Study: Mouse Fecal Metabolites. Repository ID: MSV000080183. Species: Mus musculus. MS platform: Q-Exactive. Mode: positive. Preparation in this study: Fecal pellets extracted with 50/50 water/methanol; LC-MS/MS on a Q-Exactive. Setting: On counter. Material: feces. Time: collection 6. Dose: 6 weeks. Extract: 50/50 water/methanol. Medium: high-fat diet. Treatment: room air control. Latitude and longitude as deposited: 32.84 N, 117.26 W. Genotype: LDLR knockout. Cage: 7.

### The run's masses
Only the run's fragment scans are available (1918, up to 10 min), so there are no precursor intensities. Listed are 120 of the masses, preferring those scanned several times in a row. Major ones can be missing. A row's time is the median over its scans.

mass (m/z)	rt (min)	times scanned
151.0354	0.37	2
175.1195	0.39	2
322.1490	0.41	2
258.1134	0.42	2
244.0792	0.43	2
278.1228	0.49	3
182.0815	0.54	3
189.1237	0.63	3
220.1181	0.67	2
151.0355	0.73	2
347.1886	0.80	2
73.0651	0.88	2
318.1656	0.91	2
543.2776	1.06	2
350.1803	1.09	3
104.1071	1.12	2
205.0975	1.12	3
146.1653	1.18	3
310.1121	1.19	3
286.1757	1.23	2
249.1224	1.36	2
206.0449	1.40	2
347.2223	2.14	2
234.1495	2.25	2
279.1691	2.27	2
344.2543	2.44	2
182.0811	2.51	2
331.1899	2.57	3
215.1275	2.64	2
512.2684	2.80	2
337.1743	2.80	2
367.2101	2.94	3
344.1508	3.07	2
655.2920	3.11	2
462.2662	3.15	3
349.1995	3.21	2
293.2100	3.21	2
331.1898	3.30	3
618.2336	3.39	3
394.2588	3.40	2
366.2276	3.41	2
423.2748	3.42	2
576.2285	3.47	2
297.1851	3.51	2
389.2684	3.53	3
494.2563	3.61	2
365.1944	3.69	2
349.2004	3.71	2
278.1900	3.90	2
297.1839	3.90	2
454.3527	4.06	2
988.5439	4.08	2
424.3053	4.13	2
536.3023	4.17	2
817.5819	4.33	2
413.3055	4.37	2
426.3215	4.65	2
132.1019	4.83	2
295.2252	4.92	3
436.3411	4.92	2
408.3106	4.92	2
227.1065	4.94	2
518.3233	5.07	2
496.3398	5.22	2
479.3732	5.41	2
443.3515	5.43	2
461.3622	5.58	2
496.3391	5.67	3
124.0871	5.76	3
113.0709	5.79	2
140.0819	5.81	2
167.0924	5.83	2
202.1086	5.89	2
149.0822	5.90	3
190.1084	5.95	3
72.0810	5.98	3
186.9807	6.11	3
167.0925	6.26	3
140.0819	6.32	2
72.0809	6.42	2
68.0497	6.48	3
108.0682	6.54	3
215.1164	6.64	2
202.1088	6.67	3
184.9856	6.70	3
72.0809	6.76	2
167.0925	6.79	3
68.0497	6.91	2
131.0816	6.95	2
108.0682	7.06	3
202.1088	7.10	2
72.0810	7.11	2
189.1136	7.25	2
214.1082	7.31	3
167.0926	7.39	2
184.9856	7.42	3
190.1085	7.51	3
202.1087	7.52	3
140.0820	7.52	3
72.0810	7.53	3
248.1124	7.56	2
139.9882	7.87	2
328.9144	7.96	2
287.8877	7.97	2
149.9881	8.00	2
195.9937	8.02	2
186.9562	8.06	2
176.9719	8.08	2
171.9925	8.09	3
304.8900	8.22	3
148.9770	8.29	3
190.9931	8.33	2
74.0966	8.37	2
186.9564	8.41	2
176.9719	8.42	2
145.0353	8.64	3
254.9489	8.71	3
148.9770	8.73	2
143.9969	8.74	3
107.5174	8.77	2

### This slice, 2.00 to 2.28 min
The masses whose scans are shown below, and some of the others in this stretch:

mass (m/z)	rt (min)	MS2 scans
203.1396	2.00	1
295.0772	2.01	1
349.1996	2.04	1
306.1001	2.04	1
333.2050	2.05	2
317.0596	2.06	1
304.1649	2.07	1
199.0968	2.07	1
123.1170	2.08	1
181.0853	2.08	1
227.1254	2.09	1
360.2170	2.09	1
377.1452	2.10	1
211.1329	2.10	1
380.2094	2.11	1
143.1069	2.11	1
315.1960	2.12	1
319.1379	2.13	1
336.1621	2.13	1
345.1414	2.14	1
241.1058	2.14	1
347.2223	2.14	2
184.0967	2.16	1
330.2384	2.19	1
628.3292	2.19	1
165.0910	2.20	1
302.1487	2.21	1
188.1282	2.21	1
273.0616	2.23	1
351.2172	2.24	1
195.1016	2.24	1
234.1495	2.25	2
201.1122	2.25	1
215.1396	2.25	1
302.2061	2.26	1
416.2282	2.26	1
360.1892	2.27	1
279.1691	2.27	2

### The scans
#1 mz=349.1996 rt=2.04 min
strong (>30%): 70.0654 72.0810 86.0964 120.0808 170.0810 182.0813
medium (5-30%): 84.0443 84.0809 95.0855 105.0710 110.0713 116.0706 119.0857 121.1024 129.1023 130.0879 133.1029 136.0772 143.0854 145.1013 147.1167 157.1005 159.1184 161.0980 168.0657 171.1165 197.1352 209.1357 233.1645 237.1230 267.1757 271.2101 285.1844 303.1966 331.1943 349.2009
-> Precursor loses CH2O2 + H2O to 285.1844. Low-mass fragments fit 171.1165 C13H15+, 157.1005 C12H13+, 147.1167 C11H15+, 145.1013 C11H13+, 143.0854 C11H11+, 120.0808 C8H10N+, 119.0857 C9H11+, 116.0706 C5H10NO2+, 105.0710 C8H9+, 95.0855 C7H11+, 86.0964 C5H12N+, 84.0809 C5H10N+, 84.0443 C4H6NO+, 72.0810 C4H10N+, 70.0654 C4H8N+.

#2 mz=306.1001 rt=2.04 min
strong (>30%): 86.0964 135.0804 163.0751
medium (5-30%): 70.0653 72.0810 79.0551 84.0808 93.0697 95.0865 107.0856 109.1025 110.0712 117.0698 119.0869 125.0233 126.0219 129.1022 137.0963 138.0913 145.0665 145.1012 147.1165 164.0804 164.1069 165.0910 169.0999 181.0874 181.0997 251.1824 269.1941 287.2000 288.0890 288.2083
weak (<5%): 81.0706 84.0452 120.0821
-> C12H20NO6S+; most likely C12H19NO6S as [M+H]+. No structure assigned.
Peak formulas, by exact mass: 288.0890 C12H18NO5S+ (H2O lost); 165.0910 C10H13O2+; 164.1069 C10H14NO+; 163.0751 C10H11O2+; 147.1165 C11H15+; 145.1012 C11H13+; 138.0913 C8H12NO+; 137.0963 C9H13O+; 135.0804 C9H11O+; 126.0219 C2H8NO3S+; 125.0233 C6H5O3+; 117.0698 C9H9+; 107.0856 C8H11+; 95.0865 C7H11+; 93.0697 C7H9+; 86.0964 C5H12N+; 84.0808 C5H10N+; 84.0452 C4H6NO+; 81.0706 C6H9+; 79.0551 C6H7+; 72.0810 C4H10N+; 70.0653 C4H8N+

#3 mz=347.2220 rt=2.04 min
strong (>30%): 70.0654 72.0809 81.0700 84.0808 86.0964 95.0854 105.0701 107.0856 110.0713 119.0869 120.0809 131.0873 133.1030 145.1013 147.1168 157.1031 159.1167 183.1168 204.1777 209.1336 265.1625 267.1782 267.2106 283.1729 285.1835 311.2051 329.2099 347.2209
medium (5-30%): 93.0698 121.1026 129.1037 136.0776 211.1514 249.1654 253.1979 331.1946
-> Low-mass fragments fit 159.1167 C12H15+, 147.1168 C11H15+, 145.1013 C11H13+, 120.0809 C8H10N+, 107.0856 C8H11+, 105.0701 C8H9+, 95.0854 C7H11+, 93.0698 C7H9+, 86.0964 C5H12N+, 84.0808 C5H10N+, 81.0700 C6H9+, 72.0809 C4H10N+, 70.0654 C4H8N+.

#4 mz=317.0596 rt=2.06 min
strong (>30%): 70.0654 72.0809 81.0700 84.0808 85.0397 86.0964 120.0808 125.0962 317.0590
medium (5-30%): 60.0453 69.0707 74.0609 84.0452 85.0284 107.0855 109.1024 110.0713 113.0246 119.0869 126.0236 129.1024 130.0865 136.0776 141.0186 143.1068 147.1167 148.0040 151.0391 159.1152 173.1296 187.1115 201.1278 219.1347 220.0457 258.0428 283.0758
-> Ion formula probably C10H18N2NaO4S2+. Another ion of the same compound would help confirm this.
Peak formulas, by exact mass: 317.0590 C10H18N2NaO4S2+ (precursor); 220.0457 C8H14NO2S2+ (C2H4NNaO2 lost); 173.1296 C8H17N2O2+; 151.0391 C8H7O3+; 143.1068 C8H15O2+; 141.0186 C6H5O4+; 130.0865 C6H12NO2+; 129.1024 C6H13N2O+; 126.0236 C5H6N2S+•; 125.0962 C8H13O+; 120.0808 C8H10N+; 107.0855 C8H11+; 86.0964 C5H12N+; 85.0397 C3H5N2O+; 85.0284 C4H5O2+; 84.0808 C5H10N+; 84.0452 C4H6NO+; 81.0700 C6H9+; 74.0609 C3H8NO+; 72.0809 C4H10N+; 70.0654 C4H8N+; 69.0707 C5H9+; 60.0453 C2H6NO+

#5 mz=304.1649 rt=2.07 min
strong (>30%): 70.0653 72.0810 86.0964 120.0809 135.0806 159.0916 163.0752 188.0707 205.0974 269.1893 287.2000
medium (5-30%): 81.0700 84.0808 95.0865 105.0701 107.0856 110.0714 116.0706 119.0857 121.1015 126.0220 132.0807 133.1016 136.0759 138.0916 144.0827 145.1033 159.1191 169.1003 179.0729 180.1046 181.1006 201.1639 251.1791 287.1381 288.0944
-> Likely Val-trp, CC(C)C(N)C(=O)NC(Cc1c[nH]c2ccccc12)C(=O)O or a close isomer (C16H21N3O3, [M+H]+).
Peak formulas, by exact mass: 287.1381 C16H19N2O3+ (NH3 lost); 205.0974 C11H13N2O2+ (C5H9NO lost); 201.1639 C15H21+; 188.0707 C11H10NO2+; 181.1006 C14H13+; 179.0729 C13H9N+•; 169.1003 C13H13+; 163.0752 C10H11O2+; 159.0916 C10H11N2+; 138.0916 C8H12NO+; 136.0759 C8H10NO+; 135.0806 C9H11O+; 133.1016 C10H13+; 132.0807 C9H10N+; 121.1015 C9H13+; 120.0809 C8H10N+; 119.0857 C9H11+; 116.0706 C5H10NO2+; 110.0714 C5H8N3+; 107.0856 C8H11+; 105.0701 C8H9+; 95.0865 C7H11+; 86.0964 C5H12N+; 84.0808 C5H10N+; 81.0700 C6H9+; 72.0810 C4H10N+; 70.0653 C4H8N+

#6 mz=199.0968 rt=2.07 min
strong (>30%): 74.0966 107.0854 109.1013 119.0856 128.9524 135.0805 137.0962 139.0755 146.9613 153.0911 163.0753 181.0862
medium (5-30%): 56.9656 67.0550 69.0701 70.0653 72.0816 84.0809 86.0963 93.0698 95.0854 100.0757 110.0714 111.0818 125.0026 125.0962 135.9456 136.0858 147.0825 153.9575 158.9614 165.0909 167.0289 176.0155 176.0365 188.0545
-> Precursor loses 2 H2O to 163.0753, CH2O2 to 153.0911, C2H4O2 to 139.0755, CH2O2 + H2O to 135.0805. Low-mass fragments fit 119.0856 C9H11+, 109.1013 C8H13+, 107.0854 C8H11+, 95.0854 C7H11+, 93.0698 C7H9+, 70.0653 C4H8N+, 69.0701 C5H9+, 67.0550 C5H7+.

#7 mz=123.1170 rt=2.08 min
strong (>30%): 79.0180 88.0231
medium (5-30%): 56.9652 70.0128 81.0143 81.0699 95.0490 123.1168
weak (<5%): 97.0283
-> Ion formula probably C9H15+. Much of the strong signal is not assigned to this ion.

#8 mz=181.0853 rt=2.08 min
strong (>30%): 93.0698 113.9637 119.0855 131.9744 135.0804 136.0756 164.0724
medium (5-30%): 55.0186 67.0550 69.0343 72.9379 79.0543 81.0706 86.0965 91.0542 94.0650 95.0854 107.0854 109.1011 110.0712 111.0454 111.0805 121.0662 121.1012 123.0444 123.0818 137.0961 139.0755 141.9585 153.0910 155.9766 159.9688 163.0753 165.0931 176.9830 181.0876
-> Precursor loses CO to 153.0910, C2H2O to 139.0755, CH2O2 to 135.0804, C3H2O3 to 95.0854. Low-mass fragments fit 121.1012 C9H13+, 119.0855 C9H11+, 109.1011 C8H13+, 107.0854 C8H11+, 95.0854 C7H11+, 93.0698 C7H9+, 91.0542 C7H7+, 81.0706 C6H9+, 79.0543 C6H7+, 69.0343 C4H5O+, 67.0550 C5H7+, 55.0186 C3H3O+.

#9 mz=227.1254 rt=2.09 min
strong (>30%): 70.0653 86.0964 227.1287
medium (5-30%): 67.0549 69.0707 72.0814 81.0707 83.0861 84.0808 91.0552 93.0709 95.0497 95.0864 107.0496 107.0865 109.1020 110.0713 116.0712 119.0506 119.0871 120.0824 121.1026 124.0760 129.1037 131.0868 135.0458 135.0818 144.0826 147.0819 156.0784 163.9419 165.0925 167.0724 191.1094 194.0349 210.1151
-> Low-mass fragments fit 86.0964 C5H12N+, 84.0808 C5H10N+, 83.0861 C6H11+, 72.0814 C4H10N+, 70.0653 C4H8N+, 69.0707 C5H9+.

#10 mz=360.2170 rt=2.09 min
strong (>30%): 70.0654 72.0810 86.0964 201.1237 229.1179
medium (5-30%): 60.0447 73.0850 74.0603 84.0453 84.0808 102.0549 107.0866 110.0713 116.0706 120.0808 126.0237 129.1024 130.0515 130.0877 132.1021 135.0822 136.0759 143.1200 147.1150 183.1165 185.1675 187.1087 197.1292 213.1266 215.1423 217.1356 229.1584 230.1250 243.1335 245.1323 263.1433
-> Low-mass fragments fit 120.0808 C8H10N+, 116.0706 C5H10NO2+, 107.0866 C8H11+, 102.0549 C4H8NO2+, 86.0964 C5H12N+, 84.0808 C5H10N+, 84.0453 C4H6NO+, 74.0603 C3H8NO+, 72.0810 C4H10N+, 70.0654 C4H8N+, 60.0447 C2H6NO+.

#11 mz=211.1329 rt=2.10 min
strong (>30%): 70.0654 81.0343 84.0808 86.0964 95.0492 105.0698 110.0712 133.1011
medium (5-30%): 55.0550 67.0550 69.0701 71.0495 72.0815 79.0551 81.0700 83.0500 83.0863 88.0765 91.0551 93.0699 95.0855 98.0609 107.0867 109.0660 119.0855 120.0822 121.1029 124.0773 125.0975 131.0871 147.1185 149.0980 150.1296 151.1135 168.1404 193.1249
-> Low-mass fragments fit 133.1011 C10H13+, 119.0855 C9H11+, 105.0698 C8H9+, 95.0855 C7H11+, 93.0699 C7H9+, 91.0551 C7H7+, 88.0765 C4H10NO+, 86.0964 C5H12N+, 83.0863 C6H11+, 83.0500 C5H7O+, 81.0700 C6H9+, 81.0343 C5H5O+, 79.0551 C6H7+, 72.0815 C4H10N+, 71.0495 C4H7O+, 69.0701 C5H9+, 67.0550 C5H7+, 55.0550 C4H7+.

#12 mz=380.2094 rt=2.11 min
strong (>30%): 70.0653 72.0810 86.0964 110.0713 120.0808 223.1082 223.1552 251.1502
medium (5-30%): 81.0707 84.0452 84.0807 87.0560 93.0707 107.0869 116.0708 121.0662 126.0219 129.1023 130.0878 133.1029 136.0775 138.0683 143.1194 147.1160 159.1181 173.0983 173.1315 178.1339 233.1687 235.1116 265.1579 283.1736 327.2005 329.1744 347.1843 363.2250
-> Low-mass fragments fit 120.0808 C8H10N+, 116.0708 C5H10NO2+, 93.0707 C7H9+, 87.0560 C3H7N2O+, 86.0964 C5H12N+, 84.0807 C5H10N+, 84.0452 C4H6NO+, 81.0707 C6H9+, 72.0810 C4H10N+, 70.0653 C4H8N+.

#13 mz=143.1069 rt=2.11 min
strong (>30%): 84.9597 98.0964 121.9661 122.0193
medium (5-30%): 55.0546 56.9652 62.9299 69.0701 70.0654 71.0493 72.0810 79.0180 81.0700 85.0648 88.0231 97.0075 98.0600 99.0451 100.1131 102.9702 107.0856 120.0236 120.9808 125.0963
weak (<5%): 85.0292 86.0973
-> C8H15O2+; most likely C8H14O2 as [M+H]+. No structure assigned. Much of the strong signal is not assigned to this ion.

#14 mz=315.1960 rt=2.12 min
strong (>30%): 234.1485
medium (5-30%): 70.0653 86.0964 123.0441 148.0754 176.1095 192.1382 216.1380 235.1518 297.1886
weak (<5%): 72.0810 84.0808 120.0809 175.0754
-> Low-mass fragments fit 86.0964 C5H12N+, 70.0653 C4H8N+.

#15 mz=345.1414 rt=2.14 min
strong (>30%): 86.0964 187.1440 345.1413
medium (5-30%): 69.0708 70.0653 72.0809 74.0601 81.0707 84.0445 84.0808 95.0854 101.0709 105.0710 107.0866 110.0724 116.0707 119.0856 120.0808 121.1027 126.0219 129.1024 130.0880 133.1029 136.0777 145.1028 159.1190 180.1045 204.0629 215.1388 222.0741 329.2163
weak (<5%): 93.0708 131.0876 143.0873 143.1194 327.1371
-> Ion formula probably C16H22N2NaO5+. Another ion of the same compound would help confirm this.
Peak formulas, by exact mass: 345.1413 C16H22N2NaO5+ (precursor); 222.0741 C9H13NNaO4+; 215.1388 C10H19N2O3+; 204.0629 C9H11NNaO3+; 187.1440 C9H19N2O2+; 129.1024 C6H13N2O+; 120.0808 C8H10N+; 119.0856 C9H11+; 116.0707 C5H10NO2+; 107.0866 C8H11+; 105.0710 C8H9+; 101.0709 C4H9N2O+; 95.0854 C7H11+; 93.0708 C7H9+; 86.0964 C5H12N+; 84.0808 C5H10N+; 84.0445 C4H6NO+; 81.0707 C6H9+; 74.0601 C3H8NO+; 72.0809 C4H10N+; 70.0653 C4H8N+; 69.0708 C5H9+

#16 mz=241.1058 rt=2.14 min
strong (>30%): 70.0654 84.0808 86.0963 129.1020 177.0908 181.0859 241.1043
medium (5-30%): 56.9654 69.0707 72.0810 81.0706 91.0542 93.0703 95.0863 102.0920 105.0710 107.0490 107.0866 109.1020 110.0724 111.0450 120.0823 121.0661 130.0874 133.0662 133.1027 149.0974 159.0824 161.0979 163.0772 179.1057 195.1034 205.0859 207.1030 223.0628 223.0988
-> Precursor loses 2 H2O to 205.0859, C2H4O2 to 181.0859, CH2O2 + H2O to 177.0908. Low-mass fragments fit 109.1020 C8H13+, 105.0710 C8H9+, 102.0920 C5H12NO+, 95.0863 C7H11+, 93.0703 C7H9+, 91.0542 C7H7+, 86.0963 C5H12N+, 84.0808 C5H10N+, 81.0706 C6H9+, 72.0810 C4H10N+, 70.0654 C4H8N+, 69.0707 C5H9+.

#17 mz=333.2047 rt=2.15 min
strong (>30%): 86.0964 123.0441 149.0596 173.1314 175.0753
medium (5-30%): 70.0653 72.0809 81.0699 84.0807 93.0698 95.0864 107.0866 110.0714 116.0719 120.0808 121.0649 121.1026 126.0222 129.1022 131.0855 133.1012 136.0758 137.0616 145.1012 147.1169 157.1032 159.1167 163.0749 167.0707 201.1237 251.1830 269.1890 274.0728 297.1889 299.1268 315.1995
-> Precursor loses CH2O2 + H2O to 269.1890. Low-mass fragments fit 159.1167 C12H15+, 147.1169 C11H15+, 145.1012 C11H13+, 133.1012 C10H13+, 131.0855 C10H11+, 120.0808 C8H10N+, 107.0866 C8H11+, 95.0864 C7H11+, 93.0698 C7H9+, 86.0964 C5H12N+, 84.0807 C5H10N+, 81.0699 C6H9+, 72.0809 C4H10N+, 70.0653 C4H8N+.

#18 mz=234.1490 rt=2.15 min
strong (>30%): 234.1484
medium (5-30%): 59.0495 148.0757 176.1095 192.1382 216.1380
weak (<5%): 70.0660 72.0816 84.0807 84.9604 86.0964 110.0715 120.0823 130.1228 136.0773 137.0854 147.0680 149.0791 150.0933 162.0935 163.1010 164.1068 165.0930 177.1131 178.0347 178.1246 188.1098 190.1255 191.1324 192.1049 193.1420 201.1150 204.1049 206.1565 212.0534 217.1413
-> Ion formula C14H20NO2+; adduct and structure open. A better scan would help confirm this.
Peak formulas, by exact mass: 234.1484 C14H20NO2+ (precursor); 216.1380 C14H18NO+ (H2O lost); 201.1150 C13H15NO+•; 192.1382 C12H18NO+ (C2H2O lost); 164.1068 C10H14NO+ (C4H6O lost); 148.0757 C9H10NO+ (C5H10O lost); 130.1228 C7H16NO+; 86.0964 C5H12N+; 84.0807 C5H10N+; 72.0816 C4H10N+; 70.0660 C4H8N+; 59.0495 C3H7O+

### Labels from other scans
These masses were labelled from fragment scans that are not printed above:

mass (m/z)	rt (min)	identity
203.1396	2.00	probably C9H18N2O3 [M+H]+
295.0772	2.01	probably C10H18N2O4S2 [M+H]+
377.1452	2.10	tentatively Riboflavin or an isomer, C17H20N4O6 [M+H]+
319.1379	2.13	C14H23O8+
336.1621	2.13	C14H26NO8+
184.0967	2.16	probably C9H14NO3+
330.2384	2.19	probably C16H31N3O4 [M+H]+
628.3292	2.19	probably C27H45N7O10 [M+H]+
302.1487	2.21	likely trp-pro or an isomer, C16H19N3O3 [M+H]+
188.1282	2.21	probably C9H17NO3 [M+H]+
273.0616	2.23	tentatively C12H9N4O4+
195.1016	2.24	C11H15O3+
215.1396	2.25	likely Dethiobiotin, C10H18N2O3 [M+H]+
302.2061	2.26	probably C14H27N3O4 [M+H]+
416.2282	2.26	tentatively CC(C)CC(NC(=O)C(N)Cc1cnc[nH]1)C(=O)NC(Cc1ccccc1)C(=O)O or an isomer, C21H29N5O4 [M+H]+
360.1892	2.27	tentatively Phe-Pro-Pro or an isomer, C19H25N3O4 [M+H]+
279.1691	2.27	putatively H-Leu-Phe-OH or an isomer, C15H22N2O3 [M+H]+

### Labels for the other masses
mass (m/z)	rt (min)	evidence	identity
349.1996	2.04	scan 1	unassigned
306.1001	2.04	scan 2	probably C12H19NO6S [M+H]+
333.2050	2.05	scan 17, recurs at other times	unassigned (perhaps background, or a peak's tail)
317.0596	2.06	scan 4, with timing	probably [M+Na]+ of the molecule that gives 295.0772 (C10H18N2O4S2)
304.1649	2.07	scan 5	likely Val-trp or an isomer, C16H21N3O3 [M+H]+
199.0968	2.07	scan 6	unassigned
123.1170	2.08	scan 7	tentatively C9H15+ (the spectrum may be mixed)
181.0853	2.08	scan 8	unassigned
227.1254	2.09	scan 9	unassigned
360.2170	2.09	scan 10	unassigned
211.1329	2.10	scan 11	unassigned
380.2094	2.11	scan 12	unassigned
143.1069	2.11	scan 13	probably C8H14O2 [M+H]+ (the spectrum may be mixed)
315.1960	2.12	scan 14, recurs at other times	unassigned (perhaps background, or a peak's tail)
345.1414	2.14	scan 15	tentatively C16H22N2NaO5+
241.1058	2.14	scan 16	unassigned
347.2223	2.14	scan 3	unassigned
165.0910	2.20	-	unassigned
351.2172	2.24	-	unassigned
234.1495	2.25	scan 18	probably C14H20NO2+
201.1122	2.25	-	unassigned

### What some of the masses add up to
- At 2.01 min, 2 masses probably come from one molecule, C10H18N2O4S2: 295.0772 [M+H]+ and 317.0596 [M+Na]+.